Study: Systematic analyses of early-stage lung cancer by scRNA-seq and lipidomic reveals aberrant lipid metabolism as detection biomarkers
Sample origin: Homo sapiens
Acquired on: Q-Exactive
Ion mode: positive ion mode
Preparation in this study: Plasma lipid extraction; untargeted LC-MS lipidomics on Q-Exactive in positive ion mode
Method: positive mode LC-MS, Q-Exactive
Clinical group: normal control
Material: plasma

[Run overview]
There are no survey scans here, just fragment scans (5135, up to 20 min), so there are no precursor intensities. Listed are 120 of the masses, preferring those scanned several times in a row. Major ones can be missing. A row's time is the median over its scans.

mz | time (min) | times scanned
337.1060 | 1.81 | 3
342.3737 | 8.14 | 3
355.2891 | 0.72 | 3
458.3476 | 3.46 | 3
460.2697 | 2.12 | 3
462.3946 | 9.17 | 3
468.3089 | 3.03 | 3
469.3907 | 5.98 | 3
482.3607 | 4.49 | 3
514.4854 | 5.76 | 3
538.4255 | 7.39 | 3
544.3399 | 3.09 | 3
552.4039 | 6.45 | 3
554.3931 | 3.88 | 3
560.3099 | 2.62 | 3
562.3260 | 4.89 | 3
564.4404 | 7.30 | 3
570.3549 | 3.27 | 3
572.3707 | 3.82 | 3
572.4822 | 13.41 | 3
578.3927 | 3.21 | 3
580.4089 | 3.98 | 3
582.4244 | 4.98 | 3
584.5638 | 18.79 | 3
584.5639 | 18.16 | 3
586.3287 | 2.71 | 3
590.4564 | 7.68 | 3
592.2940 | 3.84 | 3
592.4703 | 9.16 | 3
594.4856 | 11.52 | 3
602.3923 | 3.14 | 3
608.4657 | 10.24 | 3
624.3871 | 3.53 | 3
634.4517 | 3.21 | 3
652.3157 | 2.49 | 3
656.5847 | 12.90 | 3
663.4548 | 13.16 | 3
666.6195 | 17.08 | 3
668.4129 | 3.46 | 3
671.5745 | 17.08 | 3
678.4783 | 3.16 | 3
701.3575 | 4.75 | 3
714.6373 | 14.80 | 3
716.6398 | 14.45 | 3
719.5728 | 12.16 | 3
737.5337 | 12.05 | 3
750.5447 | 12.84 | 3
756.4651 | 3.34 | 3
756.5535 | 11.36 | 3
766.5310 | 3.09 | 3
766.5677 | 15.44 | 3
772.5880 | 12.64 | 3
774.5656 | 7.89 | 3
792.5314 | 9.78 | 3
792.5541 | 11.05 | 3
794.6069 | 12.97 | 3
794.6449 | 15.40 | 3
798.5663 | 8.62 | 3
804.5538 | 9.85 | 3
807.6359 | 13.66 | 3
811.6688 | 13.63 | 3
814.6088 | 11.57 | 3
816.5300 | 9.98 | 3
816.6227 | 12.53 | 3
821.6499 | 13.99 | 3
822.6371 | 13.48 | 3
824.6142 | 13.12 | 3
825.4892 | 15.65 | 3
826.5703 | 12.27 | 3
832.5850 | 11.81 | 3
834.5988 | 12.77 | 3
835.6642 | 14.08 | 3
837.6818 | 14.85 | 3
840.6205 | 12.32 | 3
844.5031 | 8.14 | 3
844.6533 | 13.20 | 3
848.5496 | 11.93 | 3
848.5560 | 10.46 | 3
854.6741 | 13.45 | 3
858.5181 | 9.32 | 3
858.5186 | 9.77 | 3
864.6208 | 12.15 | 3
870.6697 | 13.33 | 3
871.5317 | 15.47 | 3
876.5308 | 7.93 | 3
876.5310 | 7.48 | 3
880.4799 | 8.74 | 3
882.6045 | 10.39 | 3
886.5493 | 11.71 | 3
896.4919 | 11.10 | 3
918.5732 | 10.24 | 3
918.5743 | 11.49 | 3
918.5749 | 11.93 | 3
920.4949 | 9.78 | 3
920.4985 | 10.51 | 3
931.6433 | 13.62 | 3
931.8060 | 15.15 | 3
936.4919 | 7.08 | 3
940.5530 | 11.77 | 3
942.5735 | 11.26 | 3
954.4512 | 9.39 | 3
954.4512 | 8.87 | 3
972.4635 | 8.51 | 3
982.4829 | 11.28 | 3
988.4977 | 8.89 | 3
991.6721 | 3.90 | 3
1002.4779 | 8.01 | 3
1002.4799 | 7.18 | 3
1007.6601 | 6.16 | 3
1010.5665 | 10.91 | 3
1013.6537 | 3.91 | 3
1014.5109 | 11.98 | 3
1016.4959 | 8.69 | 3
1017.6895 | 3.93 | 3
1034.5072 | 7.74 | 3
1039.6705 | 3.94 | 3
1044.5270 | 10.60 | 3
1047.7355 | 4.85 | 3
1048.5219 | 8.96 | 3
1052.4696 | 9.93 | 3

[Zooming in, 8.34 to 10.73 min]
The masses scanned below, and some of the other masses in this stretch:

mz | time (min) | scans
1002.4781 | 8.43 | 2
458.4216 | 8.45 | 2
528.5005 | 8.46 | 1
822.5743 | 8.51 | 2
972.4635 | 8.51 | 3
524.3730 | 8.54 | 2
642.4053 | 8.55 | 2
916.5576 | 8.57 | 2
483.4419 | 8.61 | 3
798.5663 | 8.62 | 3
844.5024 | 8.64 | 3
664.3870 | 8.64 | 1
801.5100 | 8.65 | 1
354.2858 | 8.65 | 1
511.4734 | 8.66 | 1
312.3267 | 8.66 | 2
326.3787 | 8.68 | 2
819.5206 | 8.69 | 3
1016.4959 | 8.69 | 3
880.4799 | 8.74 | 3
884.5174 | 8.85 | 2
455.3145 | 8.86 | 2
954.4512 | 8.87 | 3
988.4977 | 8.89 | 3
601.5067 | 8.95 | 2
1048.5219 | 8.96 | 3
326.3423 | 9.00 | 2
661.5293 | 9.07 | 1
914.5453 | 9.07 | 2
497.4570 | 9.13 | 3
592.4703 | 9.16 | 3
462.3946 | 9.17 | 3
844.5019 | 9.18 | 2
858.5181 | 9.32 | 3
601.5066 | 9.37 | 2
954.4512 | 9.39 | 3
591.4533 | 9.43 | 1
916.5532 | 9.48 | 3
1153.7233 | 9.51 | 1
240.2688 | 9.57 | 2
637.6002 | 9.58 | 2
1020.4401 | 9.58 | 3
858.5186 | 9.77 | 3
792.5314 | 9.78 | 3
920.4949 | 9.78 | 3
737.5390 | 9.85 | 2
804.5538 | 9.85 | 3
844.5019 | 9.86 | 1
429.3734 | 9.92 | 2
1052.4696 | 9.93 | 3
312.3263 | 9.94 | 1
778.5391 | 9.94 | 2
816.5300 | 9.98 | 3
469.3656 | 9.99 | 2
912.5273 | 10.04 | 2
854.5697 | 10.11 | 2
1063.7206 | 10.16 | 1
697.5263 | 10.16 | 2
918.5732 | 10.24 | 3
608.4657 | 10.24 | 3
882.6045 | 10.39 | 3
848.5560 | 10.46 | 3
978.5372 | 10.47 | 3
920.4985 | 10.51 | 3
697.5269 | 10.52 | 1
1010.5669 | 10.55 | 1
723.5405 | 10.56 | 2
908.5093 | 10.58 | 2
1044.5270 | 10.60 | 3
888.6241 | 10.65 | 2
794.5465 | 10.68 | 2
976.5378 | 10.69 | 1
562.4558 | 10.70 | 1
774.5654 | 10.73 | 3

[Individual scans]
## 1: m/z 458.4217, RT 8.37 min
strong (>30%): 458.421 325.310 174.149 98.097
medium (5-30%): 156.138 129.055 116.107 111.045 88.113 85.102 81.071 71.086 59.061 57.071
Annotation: Composition C27H56NO4+; not identified further. Estimated probability 0.97. Likely class: Fatty Acyls.
Peak formulas, by exact mass:
458.421 C27H56NO4+ (precursor)
325.310 C21H41O2+
174.149 C9H20NO2+
156.138 C9H18NO+
129.055 C6H9O3+
116.107 C6H14NO+
111.045 C6H7O2+
98.097 C6H12N+
88.113 C5H14N+
85.102 C6H13+
81.071 C6H9+
71.086 C5H11+
57.071 C4H9+
Ranked candidates for C27H55NO4 [M+H]+:
CCCCCCCCCCCCCCCCCC(=O)OC(C)CN(CC(C)O)CC(C)O (in silico), p=12%
none of these, p=88%

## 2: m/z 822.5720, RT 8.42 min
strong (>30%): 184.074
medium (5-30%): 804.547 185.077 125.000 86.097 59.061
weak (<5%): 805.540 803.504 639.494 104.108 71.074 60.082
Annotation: Ion C46H81NO9P+, likely [M+H]+ of C46H80NO9P; structure open. Estimated probability 0.90. Likely class: Glycerophospholipids.
Peak formulas, by exact mass:
125.000 C2H6O4P+
86.097 C5H12N+
60.082 C3H10N+

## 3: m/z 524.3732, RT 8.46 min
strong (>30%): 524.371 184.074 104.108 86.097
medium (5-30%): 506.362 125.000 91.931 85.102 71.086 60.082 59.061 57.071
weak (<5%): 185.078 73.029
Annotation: Level 3: LPC 18:0 | C26H54NO7P | [M+H]+.
Peak formulas, by exact mass:
524.371 C26H55NO7P+ (precursor)
506.362 C26H53NO6P+ (H2O lost)
125.000 C2H6O4P+
104.108 C5H14NO+
86.097 C5H12N+
85.102 C6H13+
73.029 C3H5O2+
71.086 C5H11+
60.082 C3H10N+
57.071 C4H9+

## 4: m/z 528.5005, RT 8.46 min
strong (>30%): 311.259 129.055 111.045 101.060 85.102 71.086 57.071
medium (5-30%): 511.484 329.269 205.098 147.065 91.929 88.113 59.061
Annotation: Ion C32H66NO4+, likely [M+NH4]+ of C32H62O4; structure open. Estimated probability 0.98. Likely class: Fatty Acyls.
Peak formulas, by exact mass:
329.269 C19H37O4+
147.065 C6H11O4+
129.055 C6H9O3+
111.045 C6H7O2+
101.060 C5H9O2+
85.102 C6H13+
71.086 C5H11+
57.071 C4H9+
Ranked candidates for C32H62O4 [M+NH4]+:
bis(11-methyldodecyl) hexanedioate, CC(C)CCCCCCCCCCOC(=O)CCCCC(=O)OCCCCCCCCCCC(C)C, p=23%
ditridecyl hexanedioate, CCCCCCCCCCCCCOC(=O)CCCCC(=O)OCCCCCCCCCCCCC, p=6%
bis(3-butylnonyl) hexanedioate, CCCCCCC(CCCC)CCOC(=O)CCCCC(=O)OCCC(CCCC)CCCCCC, p=5%
none of these, p=66%

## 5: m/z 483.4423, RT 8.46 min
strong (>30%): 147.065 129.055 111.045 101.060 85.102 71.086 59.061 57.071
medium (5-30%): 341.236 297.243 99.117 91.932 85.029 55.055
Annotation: Ion C30H59O4+, likely [M+H]+ of C30H58O4; structure open. Estimated probability 0.97. Likely class: Fatty Acyls.
Peak formulas, by exact mass:
297.243 C18H33O3+
147.065 C6H11O4+
129.055 C6H9O3+
111.045 C6H7O2+
101.060 C5H9O2+
99.117 C7H15+
85.102 C6H13+
85.029 C4H5O2+
71.086 C5H11+
57.071 C4H9+
55.055 C4H7+
Ranked candidates for C30H58O4 [M+H]+:
bis(10-methylundecyl) hexanedioate, CC(C)CCCCCCCCCOC(=O)CCCCC(=O)OCCCCCCCCCC(C)C, p=24%
didodecyl hexanedioate, CCCCCCCCCCCCOC(=O)CCCCC(=O)OCCCCCCCCCCCC, p=9%
bis(2-ethyldecyl) hexanedioate, CCCCCCCCC(CC)COC(=O)CCCCC(=O)OCC(CC)CCCCCCCC, p=5%
bis(2-butyloctyl) hexanedioate, CCCCCCC(CCCC)COC(=O)CCCCC(=O)OCC(CCCC)CCCCCC, p=4%
none of these, p=58%

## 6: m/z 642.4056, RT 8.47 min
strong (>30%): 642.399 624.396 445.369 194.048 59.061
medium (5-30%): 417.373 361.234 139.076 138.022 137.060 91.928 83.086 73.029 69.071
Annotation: Precursor loses H2O to 624.396. Low-mass fragments fit 83.086 C6H11+, 73.029 C3H5O2+, 69.071 C5H9+, 59.061 C2H7N2+.

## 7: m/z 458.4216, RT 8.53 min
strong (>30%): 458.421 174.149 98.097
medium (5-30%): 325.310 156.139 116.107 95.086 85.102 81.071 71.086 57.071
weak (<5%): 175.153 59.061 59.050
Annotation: Composition C27H56NO4+; not identified further. Estimated probability 0.97. Likely class: Fatty Acyls.
Peak formulas, by exact mass:
458.421 C27H56NO4+ (precursor)
325.310 C21H41O2+
174.149 C9H20NO2+
156.139 C9H18NO+
116.107 C6H14NO+
98.097 C6H12N+
95.086 C7H11+
85.102 C6H13+
81.071 C6H9+
71.086 C5H11+
59.050 C3H7O+
57.071 C4H9+
Ranked candidates for C27H55NO4 [M+H]+:
CCCCCCCCCCCCCCCCCC(=O)OC(C)CN(CC(C)O)CC(C)O (in silico), p=12%
none of these, p=88%

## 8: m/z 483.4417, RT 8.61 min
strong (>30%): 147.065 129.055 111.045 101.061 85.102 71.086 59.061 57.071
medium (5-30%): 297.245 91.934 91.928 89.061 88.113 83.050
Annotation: Ion C30H59O4+, likely [M+H]+ of C30H58O4; structure open. Estimated probability 0.97. Likely class: Fatty Acyls.
Peak formulas, by exact mass:
297.245 C18H33O3+
147.065 C6H11O4+
129.055 C6H9O3+
111.045 C6H7O2+
101.061 C5H9O2+
85.102 C6H13+
83.050 C5H7O+
71.086 C5H11+
57.071 C4H9+
Ranked candidates for C30H58O4 [M+H]+:
bis(10-methylundecyl) hexanedioate, CC(C)CCCCCCCCCOC(=O)CCCCC(=O)OCCCCCCCCCC(C)C, p=24%
didodecyl hexanedioate, CCCCCCCCCCCCOC(=O)CCCCC(=O)OCCCCCCCCCCCC, p=9%
bis(2-ethyldecyl) hexanedioate, CCCCCCCCC(CC)COC(=O)CCCCC(=O)OCC(CC)CCCCCCCC, p=5%
bis(2-butyloctyl) hexanedioate, CCCCCCC(CCCC)COC(=O)CCCCC(=O)OCC(CCCC)CCCCCC, p=4%
none of these, p=58%

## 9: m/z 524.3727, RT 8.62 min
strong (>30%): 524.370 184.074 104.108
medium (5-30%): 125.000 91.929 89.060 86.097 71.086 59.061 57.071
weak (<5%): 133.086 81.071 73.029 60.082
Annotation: Lipid: LPC 18:0 (C26H54NO7P, [M+H]+). The spectrum gives chain length, not branching or attachment site.
Peak formulas, by exact mass:
524.370 C26H55NO7P+ (precursor)
125.000 C2H6O4P+
104.108 C5H14NO+
86.097 C5H12N+
73.029 C3H5O2+
71.086 C5H11+
57.071 C4H9+

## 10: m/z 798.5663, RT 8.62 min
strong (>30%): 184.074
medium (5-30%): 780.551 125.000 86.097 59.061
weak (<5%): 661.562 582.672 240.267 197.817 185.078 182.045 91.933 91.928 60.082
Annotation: [M+H]+ of PC 36:4;O, C44H80NO9P. Estimated probability 0.95.
Peak formulas, by exact mass:
125.000 C2H6O4P+
86.097 C5H12N+

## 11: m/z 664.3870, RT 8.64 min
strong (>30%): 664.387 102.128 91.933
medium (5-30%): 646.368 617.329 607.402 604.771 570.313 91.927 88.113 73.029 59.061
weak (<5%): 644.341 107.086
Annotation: Low-mass fragments fit 107.086 C8H11+, 102.128 C6H16N+, 88.113 C5H14N+, 73.029 C3H5O2+, 59.061 C2H7N2+.

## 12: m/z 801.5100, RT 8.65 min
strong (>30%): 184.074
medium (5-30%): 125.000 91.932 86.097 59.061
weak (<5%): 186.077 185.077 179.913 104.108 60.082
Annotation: Low-mass fragments fit 86.097 C5H12N+, 59.061 C2H7N2+.

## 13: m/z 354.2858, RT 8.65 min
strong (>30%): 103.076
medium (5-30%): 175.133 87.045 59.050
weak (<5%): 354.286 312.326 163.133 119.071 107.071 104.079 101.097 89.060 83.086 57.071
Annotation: Ion C17H40NO6+, likely [M+NH4]+ of C17H36O6; structure open. Estimated probability 0.95. Likely class: Organooxygen compounds.
Peak formulas, by exact mass:
354.286 C17H40NO6+ (precursor)
175.133 C9H19O3+
103.076 C5H11O2+
87.045 C4H7O2+
59.050 C3H7O+
Ranked candidates for C17H36O6 [M+NH4]+:
CCCCOCCOCCOCOCCOCCOCCCC, p=42%
none of these, p=58%

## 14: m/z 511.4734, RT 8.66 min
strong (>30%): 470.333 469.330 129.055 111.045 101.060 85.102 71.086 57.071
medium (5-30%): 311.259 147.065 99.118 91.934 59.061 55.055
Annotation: Composition C32H63O4+; not identified further. Estimated probability 0.99. Likely class: Fatty Acyls.
Peak formulas, by exact mass:
311.259 C19H35O3+
147.065 C6H11O4+
129.055 C6H9O3+
111.045 C6H7O2+
101.060 C5H9O2+
99.118 C7H15+
85.102 C6H13+
71.086 C5H11+
57.071 C4H9+
55.055 C4H7+

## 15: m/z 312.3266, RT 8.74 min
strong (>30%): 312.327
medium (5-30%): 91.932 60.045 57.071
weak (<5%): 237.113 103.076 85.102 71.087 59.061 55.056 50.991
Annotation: Ion C20H42NO+, likely [M+H]+ of C20H41NO; structure open. Estimated probability 0.97.
Peak formulas, by exact mass:
312.327 C20H42NO+ (precursor)
85.102 C6H13+
71.087 C5H11+
60.045 C2H6NO+
57.071 C4H9+
55.056 C4H7+
Ranked candidates for C20H41NO [M+H]+:
N-octadecylacetamide, CCCCCCCCCCCCCCCCCCNC(C)=O, p=55%
none of these, p=45%

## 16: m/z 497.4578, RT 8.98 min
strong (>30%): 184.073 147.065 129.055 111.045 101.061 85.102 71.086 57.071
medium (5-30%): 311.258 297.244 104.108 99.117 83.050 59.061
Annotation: Low-mass fragments fit 104.108 C5H14NO+, 99.117 C7H15+, 85.102 C6H13+, 71.086 C5H11+, 59.061 C2H7N2+, 57.071 C4H9+. Possible markers: 104.108 (choline).

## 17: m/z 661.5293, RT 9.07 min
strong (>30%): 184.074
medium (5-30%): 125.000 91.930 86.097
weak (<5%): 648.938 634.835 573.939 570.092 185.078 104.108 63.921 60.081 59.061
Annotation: [M+H]+ of SM 31:1;O2, C36H73N2O6P (rule-based lipid annotation).
Peak formulas, by exact mass:
86.097 C5H12N+

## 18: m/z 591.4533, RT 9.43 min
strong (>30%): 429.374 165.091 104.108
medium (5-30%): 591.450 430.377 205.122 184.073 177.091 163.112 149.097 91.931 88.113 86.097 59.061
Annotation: Low-mass fragments fit 104.108 C5H14NO+, 88.113 C5H14N+, 86.097 C5H12N+, 59.061 C2H7N2+. Possible markers: 104.108 (choline).

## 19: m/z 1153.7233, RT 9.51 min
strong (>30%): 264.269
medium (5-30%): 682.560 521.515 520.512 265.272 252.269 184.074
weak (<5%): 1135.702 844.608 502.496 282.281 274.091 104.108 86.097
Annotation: Tentatively GM3 d18:1/16:0, CCCCCCCCCCCCCC=CC(O)C(COC1OC(CO)C(OC2OC(CO)C(O)C(OC3(C(=O)O)CC(O)C(NC(C)=O)C(C(O)C(O)CO)O3)C2O)C(O)C1O)NC(=O)CCCCCCCCCCCCCCC or a related isomer (C57H104N2O21, [M+H]+). Estimated probability 0.65. Likely class: Sphingolipids.
Peak formulas, by exact mass:
264.269 C18H34N+
252.269 C17H34N+
86.097 C5H12N+

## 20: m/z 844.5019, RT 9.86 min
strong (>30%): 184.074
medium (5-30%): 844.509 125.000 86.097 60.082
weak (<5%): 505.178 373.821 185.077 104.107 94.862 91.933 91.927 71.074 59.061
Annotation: Low-mass fragments fit 86.097 C5H12N+, 60.082 C3H10N+.

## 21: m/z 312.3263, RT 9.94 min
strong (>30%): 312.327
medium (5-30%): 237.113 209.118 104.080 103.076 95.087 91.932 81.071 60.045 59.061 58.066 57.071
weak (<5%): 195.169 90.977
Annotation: Ion formula probably C20H42NO+.

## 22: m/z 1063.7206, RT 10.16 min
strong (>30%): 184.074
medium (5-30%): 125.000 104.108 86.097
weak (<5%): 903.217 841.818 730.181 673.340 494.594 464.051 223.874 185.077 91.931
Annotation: Low-mass fragments fit 104.108 C5H14NO+, 86.097 C5H12N+.

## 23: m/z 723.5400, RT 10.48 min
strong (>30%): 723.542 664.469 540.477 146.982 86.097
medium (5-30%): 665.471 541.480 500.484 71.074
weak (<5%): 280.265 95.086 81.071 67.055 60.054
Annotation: Composition C39H77N2NaO6P+; not identified further. Estimated probability 0.98. Likely class: Sphingolipids.
Peak formulas, by exact mass:
723.542 C39H77N2NaO6P+ (precursor)
664.469 C36H68NNaO6P+ (C3H9N lost)
95.086 C7H11+
86.097 C5H12N+
67.055 C5H7+

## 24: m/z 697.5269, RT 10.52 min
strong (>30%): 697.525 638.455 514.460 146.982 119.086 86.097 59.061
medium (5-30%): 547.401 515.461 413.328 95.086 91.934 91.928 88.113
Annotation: Ion C37H75N2NaO6P+, likely [M+Na]+ of C37H75N2O6P; structure open. Estimated probability 0.96. Likely class: Sphingolipids.
Peak formulas, by exact mass:
697.525 C37H75N2NaO6P+ (precursor)
638.455 C34H66NNaO6P+ (C3H9N lost)
119.086 C9H11+
95.086 C7H11+
88.113 C5H14N+
86.097 C5H12N+
59.061 C2H7N2+

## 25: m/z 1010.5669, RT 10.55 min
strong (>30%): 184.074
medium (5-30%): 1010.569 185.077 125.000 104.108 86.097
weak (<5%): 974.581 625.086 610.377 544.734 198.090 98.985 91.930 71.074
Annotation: Low-mass fragments fit 104.108 C5H14NO+, 86.097 C5H12N+.

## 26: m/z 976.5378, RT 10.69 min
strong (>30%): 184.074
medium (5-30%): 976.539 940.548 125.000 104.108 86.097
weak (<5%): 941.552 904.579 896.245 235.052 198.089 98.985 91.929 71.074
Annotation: Low-mass fragments fit 104.108 C5H14NO+, 86.097 C5H12N+.

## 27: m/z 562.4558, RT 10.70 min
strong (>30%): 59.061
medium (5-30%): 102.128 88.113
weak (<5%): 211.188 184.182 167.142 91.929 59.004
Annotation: Low-mass fragments fit 102.128 C6H16N+, 88.113 C5H14N+, 59.061 C2H7N2+.

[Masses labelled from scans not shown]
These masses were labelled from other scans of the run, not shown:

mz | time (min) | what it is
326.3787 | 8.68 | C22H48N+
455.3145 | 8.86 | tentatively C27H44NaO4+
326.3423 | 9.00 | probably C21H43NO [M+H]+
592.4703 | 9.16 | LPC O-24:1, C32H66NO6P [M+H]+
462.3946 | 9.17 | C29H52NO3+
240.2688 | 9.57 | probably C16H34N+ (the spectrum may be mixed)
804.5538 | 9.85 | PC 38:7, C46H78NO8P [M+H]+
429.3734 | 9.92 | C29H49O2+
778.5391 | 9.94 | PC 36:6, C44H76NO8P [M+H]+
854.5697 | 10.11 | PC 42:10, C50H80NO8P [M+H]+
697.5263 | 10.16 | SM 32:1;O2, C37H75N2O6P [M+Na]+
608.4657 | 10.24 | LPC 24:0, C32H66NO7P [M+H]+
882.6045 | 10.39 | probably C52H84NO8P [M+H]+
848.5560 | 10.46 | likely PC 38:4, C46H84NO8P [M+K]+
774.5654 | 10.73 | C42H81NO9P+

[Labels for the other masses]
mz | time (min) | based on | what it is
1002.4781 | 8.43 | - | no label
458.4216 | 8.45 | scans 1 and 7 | C27H56NO4+
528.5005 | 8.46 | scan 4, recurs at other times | probably C32H62O4 [M+NH4]+ (perhaps background, or a peak's tail)
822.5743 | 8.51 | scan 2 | probably C46H80NO9P [M+H]+
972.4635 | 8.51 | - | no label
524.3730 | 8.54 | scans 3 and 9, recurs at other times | LPC 18:0, C26H54NO7P [M+H]+ (perhaps background, or a peak's tail)
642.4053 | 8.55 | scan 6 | no label
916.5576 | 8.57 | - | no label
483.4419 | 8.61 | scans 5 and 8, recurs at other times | probably C30H58O4 [M+H]+ (perhaps background, or a peak's tail)
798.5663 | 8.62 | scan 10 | PC 36:4;O, C44H80NO9P [M+H]+
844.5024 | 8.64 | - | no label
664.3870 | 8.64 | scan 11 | no label
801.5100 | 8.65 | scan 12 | no label
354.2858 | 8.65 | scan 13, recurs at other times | probably C17H36O6 [M+NH4]+ (perhaps background, or a peak's tail)
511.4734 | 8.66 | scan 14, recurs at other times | C32H63O4+ (perhaps background, or a peak's tail)
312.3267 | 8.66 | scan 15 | probably C20H41NO [M+H]+
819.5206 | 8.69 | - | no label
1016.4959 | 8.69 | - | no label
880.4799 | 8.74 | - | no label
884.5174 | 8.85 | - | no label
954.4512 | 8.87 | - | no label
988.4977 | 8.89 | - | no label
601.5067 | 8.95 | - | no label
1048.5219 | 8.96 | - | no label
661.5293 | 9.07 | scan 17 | SM 31:1;O2, C36H73N2O6P [M+H]+
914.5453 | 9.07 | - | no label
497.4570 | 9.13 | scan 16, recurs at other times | no label (perhaps background, or a peak's tail)
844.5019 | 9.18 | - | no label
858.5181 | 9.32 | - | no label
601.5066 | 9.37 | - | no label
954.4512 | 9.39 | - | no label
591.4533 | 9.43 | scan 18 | no label
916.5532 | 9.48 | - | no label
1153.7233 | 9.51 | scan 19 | tentatively GM3 d18:1/16:0 or an isomer, C57H104N2O21 [M+H]+
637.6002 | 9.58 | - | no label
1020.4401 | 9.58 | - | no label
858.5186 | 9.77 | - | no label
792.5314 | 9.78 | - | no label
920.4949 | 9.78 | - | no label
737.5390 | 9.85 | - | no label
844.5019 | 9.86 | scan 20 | no label
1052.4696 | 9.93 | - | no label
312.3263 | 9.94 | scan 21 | tentatively C20H42NO+
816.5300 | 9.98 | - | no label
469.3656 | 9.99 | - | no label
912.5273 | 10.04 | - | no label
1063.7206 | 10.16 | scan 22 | no label
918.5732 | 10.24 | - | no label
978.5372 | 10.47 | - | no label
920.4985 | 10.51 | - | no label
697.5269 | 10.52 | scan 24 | probably C37H75N2O6P [M+Na]+
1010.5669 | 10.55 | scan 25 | no label
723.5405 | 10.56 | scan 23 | C39H77N2NaO6P+
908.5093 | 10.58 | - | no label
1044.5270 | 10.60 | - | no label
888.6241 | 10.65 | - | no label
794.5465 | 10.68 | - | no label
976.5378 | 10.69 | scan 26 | no label
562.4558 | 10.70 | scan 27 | no label